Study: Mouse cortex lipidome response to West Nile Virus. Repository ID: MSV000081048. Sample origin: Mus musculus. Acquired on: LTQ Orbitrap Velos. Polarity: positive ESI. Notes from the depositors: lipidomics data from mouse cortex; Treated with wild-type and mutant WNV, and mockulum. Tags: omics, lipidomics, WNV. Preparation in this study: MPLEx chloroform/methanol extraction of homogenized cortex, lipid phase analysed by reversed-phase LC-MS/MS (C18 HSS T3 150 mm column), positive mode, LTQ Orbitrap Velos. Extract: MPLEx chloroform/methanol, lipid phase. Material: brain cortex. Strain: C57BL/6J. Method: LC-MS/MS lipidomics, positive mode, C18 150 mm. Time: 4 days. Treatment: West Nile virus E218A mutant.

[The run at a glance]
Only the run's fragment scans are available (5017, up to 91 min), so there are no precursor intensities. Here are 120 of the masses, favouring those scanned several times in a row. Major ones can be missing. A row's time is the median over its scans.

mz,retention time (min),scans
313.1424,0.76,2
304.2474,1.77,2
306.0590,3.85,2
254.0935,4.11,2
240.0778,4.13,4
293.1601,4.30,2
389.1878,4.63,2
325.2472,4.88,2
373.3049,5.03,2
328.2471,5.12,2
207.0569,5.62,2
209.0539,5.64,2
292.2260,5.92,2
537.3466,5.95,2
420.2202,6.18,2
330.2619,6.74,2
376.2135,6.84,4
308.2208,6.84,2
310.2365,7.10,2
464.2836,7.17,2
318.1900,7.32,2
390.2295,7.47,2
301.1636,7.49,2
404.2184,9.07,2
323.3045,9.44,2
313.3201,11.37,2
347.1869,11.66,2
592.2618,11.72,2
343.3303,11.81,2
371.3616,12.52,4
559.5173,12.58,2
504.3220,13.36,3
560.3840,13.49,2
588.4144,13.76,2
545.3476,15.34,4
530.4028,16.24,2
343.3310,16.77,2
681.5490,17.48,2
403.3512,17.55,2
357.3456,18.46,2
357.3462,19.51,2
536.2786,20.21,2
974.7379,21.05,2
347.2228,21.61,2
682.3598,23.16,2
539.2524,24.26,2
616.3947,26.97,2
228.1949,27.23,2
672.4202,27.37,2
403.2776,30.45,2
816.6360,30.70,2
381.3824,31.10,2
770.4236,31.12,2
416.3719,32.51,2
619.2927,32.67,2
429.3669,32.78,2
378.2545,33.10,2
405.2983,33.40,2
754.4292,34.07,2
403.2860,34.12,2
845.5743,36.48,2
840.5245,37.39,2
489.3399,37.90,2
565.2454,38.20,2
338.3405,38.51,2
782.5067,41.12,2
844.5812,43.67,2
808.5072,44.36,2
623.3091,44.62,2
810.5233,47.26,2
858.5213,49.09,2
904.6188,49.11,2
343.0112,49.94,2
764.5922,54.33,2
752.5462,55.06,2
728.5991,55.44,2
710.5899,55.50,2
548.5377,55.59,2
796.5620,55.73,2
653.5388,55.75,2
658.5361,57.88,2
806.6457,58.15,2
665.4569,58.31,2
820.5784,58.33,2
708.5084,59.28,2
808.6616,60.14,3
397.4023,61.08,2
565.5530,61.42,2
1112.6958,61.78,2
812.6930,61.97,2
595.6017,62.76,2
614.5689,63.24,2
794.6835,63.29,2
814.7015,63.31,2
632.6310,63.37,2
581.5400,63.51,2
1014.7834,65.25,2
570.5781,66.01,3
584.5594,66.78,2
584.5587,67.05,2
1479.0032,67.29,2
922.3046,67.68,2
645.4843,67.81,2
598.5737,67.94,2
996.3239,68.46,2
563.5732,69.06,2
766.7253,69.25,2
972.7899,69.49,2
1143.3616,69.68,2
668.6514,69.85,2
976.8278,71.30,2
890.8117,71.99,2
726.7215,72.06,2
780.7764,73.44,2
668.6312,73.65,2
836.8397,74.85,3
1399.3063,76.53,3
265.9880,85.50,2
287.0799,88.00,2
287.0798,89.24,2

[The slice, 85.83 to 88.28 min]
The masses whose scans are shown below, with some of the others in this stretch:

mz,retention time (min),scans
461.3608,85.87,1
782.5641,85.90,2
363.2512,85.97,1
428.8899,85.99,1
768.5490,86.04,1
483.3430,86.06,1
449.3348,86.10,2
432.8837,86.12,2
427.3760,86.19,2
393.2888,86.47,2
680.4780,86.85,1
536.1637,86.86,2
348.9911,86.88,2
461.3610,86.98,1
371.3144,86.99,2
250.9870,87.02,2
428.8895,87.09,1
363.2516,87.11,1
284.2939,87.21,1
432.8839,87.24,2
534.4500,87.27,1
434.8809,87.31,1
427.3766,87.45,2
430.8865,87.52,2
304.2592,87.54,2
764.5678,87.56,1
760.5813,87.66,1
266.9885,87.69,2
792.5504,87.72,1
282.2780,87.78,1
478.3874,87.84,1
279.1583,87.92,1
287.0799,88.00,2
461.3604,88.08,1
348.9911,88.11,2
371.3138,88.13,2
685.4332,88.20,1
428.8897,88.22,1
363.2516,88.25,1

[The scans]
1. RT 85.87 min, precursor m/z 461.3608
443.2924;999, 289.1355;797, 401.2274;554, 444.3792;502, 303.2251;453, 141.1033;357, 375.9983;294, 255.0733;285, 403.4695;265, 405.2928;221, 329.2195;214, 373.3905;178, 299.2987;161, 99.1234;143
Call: Ion formula probably C29H49O4+. This ion alone may not settle the call. Some main peaks are unassigned, so the spectrum may be mixed.

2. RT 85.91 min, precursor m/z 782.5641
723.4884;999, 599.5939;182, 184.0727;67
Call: Ion formula probably C42H82NNaO8P+. This scan alone may not settle the call.

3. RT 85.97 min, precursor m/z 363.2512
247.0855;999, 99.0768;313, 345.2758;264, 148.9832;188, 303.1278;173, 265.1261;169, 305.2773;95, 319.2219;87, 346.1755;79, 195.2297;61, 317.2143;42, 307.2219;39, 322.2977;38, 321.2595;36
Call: Ion formula probably C22H35O4+. This scan alone may not settle the call. Some main peaks are unassigned, so the spectrum may be mixed.

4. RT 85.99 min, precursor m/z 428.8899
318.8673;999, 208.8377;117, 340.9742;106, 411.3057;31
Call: Reads as inorganic or metal-containing ion. Estimated probability 0.80.

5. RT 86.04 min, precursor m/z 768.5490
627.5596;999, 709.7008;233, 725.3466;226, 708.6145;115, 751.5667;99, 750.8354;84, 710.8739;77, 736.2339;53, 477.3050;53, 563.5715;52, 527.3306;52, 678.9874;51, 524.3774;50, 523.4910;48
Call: A weak lead: PA 40:5, C43H75O8P, [M+NH4]+. This scan alone may not settle the call. Estimated probability 0.69.

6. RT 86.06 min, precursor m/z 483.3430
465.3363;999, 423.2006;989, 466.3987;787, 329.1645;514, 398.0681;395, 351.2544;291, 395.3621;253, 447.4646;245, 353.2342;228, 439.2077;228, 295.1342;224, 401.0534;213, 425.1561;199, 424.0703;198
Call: Ion formula probably C29H48NaO4+. This scan alone may not settle the call.

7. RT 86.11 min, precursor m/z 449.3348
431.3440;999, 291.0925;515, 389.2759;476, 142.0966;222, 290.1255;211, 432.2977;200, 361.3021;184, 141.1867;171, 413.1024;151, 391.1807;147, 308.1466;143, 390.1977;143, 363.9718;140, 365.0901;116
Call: Ion formula C26H45N2O4+; adduct and structure open. This scan alone may not settle the call.

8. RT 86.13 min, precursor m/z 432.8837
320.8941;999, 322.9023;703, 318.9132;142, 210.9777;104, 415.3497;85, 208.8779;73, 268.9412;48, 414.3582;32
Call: Reads as inorganic or metal-containing ion. Estimated probability 0.80.

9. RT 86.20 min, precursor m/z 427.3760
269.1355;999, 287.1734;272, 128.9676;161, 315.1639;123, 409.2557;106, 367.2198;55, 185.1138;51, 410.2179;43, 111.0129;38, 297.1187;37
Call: Ion formula C26H51O4+; adduct and structure open. This scan alone may not settle the call. Some main peaks are unassigned, so the spectrum may be mixed.

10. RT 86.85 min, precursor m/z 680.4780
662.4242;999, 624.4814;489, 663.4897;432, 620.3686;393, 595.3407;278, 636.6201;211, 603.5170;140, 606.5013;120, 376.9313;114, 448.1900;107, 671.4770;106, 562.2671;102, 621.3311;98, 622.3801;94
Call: Ion formula probably C42H67NO4P+. This ion alone may not settle the call. Some main peaks are unassigned, so the spectrum may be mixed.

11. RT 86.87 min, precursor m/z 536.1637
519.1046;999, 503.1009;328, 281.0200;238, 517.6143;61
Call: Reads as siloxane background ion. This scan alone may not settle the call. Estimated probability 0.93.

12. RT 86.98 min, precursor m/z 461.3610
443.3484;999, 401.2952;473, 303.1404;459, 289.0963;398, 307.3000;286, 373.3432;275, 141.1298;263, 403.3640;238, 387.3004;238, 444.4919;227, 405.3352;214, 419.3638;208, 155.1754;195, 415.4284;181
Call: Ion formula probably C29H49O4+.

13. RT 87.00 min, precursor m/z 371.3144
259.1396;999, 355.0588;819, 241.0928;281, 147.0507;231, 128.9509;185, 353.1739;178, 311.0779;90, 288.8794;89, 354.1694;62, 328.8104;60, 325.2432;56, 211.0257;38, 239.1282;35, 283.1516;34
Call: Ion formula C22H43O4+; adduct and structure open. This scan alone may not settle the call. Some main peaks are unassigned, so the spectrum may be mixed.

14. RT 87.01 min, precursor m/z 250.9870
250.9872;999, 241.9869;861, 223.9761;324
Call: Reads as inorganic or metal-containing ion. Estimated probability 0.80.

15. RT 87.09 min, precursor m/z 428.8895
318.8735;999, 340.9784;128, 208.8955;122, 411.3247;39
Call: Ion formula C9H16Cl6O4P+; adduct and structure open. This scan alone may not settle the call.

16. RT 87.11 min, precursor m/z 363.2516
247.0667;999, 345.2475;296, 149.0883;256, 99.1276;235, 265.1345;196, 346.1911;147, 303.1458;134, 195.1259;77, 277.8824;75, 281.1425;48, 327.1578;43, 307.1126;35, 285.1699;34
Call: Ion formula C22H35O4+; adduct and structure open. This scan alone may not settle the call. Some main peaks are unassigned, so the spectrum may be mixed.

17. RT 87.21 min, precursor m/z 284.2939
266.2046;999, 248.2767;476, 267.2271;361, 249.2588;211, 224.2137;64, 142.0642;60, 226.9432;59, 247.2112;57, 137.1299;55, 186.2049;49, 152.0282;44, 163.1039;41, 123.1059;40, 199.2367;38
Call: Ion formula probably C18H38NO+.

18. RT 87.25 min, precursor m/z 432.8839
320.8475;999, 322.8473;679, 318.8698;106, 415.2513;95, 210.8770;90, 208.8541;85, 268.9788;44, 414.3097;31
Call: Reads as inorganic or metal-containing ion. This scan alone may not settle the call. Estimated probability 0.77.

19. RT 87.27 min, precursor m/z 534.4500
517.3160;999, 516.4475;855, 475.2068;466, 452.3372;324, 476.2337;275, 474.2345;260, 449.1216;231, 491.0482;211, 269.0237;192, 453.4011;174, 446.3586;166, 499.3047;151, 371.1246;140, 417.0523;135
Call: Ion formula probably C33H60NO4+. Some main peaks are unassigned, so the spectrum may be mixed.

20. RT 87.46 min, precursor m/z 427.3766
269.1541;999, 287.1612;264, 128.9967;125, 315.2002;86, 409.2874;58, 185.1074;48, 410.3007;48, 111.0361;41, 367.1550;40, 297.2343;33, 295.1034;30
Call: Ion formula C26H51O4+; adduct and structure open. This scan alone may not settle the call. Some main peaks are unassigned, so the spectrum may be mixed.

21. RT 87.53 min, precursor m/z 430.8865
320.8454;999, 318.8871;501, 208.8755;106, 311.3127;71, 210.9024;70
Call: Reads as inorganic or metal-containing ion. Estimated probability 0.80.

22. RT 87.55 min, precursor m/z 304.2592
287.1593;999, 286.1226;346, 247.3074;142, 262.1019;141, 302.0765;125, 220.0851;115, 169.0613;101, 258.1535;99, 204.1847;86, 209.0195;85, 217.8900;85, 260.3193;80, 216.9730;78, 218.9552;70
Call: Ion formula C18H35NNaO+; adduct and structure open. This ion alone may not settle the call.

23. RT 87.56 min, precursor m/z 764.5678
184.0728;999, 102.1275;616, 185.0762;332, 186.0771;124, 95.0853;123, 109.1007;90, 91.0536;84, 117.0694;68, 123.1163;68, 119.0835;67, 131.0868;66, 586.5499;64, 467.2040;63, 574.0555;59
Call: Small ions: 123.1163 C9H15+, 117.0694 C9H9+, 109.1007 C8H13+, 102.1275 C6H16N+, 95.0853 C7H11+, 91.0536 C7H7+. Formula: undetermined. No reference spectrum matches.

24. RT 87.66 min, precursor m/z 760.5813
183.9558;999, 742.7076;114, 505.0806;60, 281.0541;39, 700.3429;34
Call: Ion formula probably C42H83NO8P+. Estimated probability 0.90. Likely class: Glycerophospholipids.

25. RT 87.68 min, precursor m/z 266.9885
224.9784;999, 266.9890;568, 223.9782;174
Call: Reads as inorganic or metal-containing ion. Estimated probability 0.80.

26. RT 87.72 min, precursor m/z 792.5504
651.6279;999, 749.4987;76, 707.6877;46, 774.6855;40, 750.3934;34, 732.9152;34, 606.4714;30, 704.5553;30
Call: Ion formula probably C45H79NO8P+. Some main peaks are unassigned, so the spectrum may be mixed.

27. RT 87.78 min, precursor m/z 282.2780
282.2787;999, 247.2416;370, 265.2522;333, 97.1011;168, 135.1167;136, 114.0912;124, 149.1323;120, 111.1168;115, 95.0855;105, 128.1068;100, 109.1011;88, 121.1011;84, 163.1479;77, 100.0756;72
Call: A weak lead: FA 18:1 amide, C18H35NO, [M+H]+. Estimated probability 0.50.
Annotated peaks: 95.0855: C7H11+; 97.1011: C7H13+; 100.0756: C5H10NO+; 109.1011: C8H13+; 111.1168: C8H15+; 114.0912: C6H12NO+; 121.1011: C9H13+; 128.1068: C7H14NO+; 135.1167: C10H15+; 149.1323: C11H17+; 247.2416: C18H31+ loss of H2O + NH3; 265.2522: C18H33O+ loss of NH3; 282.2787: C18H36NO+ (precursor)

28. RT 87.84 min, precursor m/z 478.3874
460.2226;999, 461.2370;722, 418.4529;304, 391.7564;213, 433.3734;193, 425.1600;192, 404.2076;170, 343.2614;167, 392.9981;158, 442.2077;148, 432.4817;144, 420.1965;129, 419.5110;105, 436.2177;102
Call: Ion formula probably C29H52NO4+. Some main peaks are unassigned, so the spectrum may be mixed.

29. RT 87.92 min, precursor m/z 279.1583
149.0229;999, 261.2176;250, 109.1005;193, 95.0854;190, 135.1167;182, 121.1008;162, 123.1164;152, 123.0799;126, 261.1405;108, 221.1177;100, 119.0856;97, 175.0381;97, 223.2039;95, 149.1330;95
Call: C16H23O4+; most likely C16H22O4 as [M+H]+. No structure assigned. Estimated probability 0.86. Likely class: Benzene and substituted derivatives.
Annotated peaks: 95.0854: C7H11+; 109.1005: C8H13+; 119.0856: C9H11+; 121.1008: C9H13+; 123.0799: C8H11O+; 123.1164: C9H15+; 135.1167: C10H15+; 149.0229: C8H5O3+; 149.1330: C11H17+; 221.1177: C13H17O3+ loss of C3H6O

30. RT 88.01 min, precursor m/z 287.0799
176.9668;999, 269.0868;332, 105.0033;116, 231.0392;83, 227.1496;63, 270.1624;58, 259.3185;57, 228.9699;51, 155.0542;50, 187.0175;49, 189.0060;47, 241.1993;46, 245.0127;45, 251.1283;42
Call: Ion formula probably C9H21O6P2+. This scan alone may not settle the call. Some main peaks are unassigned, so the spectrum may be mixed.

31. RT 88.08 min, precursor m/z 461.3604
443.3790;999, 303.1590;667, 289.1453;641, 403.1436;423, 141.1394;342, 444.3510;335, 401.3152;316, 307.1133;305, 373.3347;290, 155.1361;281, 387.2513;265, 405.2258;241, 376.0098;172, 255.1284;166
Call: Ion formula probably C29H49O4+. This scan alone may not settle the call. Some main peaks are unassigned, so the spectrum may be mixed.

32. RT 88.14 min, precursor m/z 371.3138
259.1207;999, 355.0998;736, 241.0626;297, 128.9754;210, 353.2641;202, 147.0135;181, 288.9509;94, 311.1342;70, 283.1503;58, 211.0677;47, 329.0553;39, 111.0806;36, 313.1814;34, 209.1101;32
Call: Ion formula C22H43O4+; adduct and structure open. This scan alone may not settle the call. Some main peaks are unassigned, so the spectrum may be mixed.

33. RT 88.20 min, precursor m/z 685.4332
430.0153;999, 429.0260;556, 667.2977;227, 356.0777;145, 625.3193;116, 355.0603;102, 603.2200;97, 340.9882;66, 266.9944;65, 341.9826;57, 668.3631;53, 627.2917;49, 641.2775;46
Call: Ion formula C42H63NaO4P+; adduct and structure open. This ion alone may not settle the call.

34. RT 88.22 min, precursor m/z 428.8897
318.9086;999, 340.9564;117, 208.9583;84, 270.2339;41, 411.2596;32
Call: Ion formula C9H16Cl6O4P+; adduct and structure open. This scan alone may not settle the call. Some main peaks are unassigned, so the spectrum may be mixed.

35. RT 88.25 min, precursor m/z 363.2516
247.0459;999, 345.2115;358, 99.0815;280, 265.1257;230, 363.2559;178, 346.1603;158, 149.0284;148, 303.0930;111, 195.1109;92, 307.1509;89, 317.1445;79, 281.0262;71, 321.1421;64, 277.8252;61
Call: Ion formula probably C22H35O4+. This scan alone may not settle the call. Some main peaks are unassigned, so the spectrum may be mixed.

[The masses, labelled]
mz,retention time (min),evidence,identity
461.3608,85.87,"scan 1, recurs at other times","tentatively C29H49O4+ (the spectrum may be mixed) (perhaps background, or a peak's tail)"
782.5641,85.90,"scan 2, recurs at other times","tentatively C42H82NNaO8P+ (perhaps background, or a peak's tail)"
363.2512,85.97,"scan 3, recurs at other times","tentatively C22H35O4+ (the spectrum may be mixed) (perhaps background, or a peak's tail)"
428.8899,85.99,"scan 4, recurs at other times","probably an inorganic or metal-containing ion (perhaps background, or a peak's tail)"
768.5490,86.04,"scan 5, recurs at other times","tentatively PA 40:5, C43H75O8P [M+NH4]+ (perhaps background, or a peak's tail)"
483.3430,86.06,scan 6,tentatively C29H48NaO4+
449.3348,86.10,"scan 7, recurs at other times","probably C26H45N2O4+ (perhaps background, or a peak's tail)"
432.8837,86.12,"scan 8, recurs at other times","probably an inorganic or metal-containing ion (perhaps background, or a peak's tail)"
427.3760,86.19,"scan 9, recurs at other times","probably C26H51O4+ (the spectrum may be mixed) (perhaps background, or a peak's tail)"
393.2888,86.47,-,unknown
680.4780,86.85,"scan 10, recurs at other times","tentatively C42H67NO4P+ (the spectrum may be mixed) (perhaps background, or a peak's tail)"
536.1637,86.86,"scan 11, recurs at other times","probably a siloxane background ion (perhaps background, or a peak's tail)"
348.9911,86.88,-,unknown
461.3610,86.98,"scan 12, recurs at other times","tentatively C29H49O4+ (perhaps background, or a peak's tail)"
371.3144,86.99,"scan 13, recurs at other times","probably C22H43O4+ (the spectrum may be mixed) (perhaps background, or a peak's tail)"
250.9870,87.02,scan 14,probably an inorganic or metal-containing ion
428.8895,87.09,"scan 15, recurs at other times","probably C9H16Cl6O4P+ (perhaps background, or a peak's tail)"
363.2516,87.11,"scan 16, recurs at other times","probably C22H35O4+ (the spectrum may be mixed) (perhaps background, or a peak's tail)"
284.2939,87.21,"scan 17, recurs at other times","tentatively C18H38NO+ (perhaps background, or a peak's tail)"
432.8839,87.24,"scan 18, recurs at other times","probably an inorganic or metal-containing ion (perhaps background, or a peak's tail)"
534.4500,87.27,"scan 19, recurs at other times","tentatively C33H60NO4+ (the spectrum may be mixed) (perhaps background, or a peak's tail)"
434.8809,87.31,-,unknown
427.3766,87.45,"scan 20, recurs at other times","probably C26H51O4+ (the spectrum may be mixed) (perhaps background, or a peak's tail)"
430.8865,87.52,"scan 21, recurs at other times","probably an inorganic or metal-containing ion (perhaps background, or a peak's tail)"
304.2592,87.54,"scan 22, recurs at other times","probably C18H35NNaO+ (perhaps background, or a peak's tail)"
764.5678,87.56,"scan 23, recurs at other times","unknown (perhaps background, or a peak's tail)"
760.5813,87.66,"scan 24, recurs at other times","tentatively C42H83NO8P+ (perhaps background, or a peak's tail)"
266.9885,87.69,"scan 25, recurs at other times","probably an inorganic or metal-containing ion (perhaps background, or a peak's tail)"
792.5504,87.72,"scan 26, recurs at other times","tentatively C45H79NO8P+ (the spectrum may be mixed) (perhaps background, or a peak's tail)"
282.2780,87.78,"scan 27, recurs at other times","tentatively FA 18:1 amide, C18H35NO [M+H]+, usually a lab contaminant (perhaps background, or a peak's tail)"
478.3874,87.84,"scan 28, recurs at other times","tentatively C29H52NO4+ (the spectrum may be mixed) (perhaps background, or a peak's tail)"
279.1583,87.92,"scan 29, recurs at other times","probably C16H22O4 [M+H]+ (perhaps background, or a peak's tail)"
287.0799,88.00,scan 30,tentatively C9H21O6P2+ (the spectrum may be mixed)
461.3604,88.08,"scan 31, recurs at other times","tentatively C29H49O4+ (the spectrum may be mixed) (perhaps background, or a peak's tail)"
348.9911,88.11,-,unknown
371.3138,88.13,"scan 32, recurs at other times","probably C22H43O4+ (the spectrum may be mixed) (perhaps background, or a peak's tail)"
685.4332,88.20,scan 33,probably C42H63NaO4P+
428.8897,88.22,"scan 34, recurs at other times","probably C9H16Cl6O4P+ (the spectrum may be mixed) (perhaps background, or a peak's tail)"
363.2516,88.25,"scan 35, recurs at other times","tentatively C22H35O4+ (the spectrum may be mixed) (perhaps background, or a peak's tail)"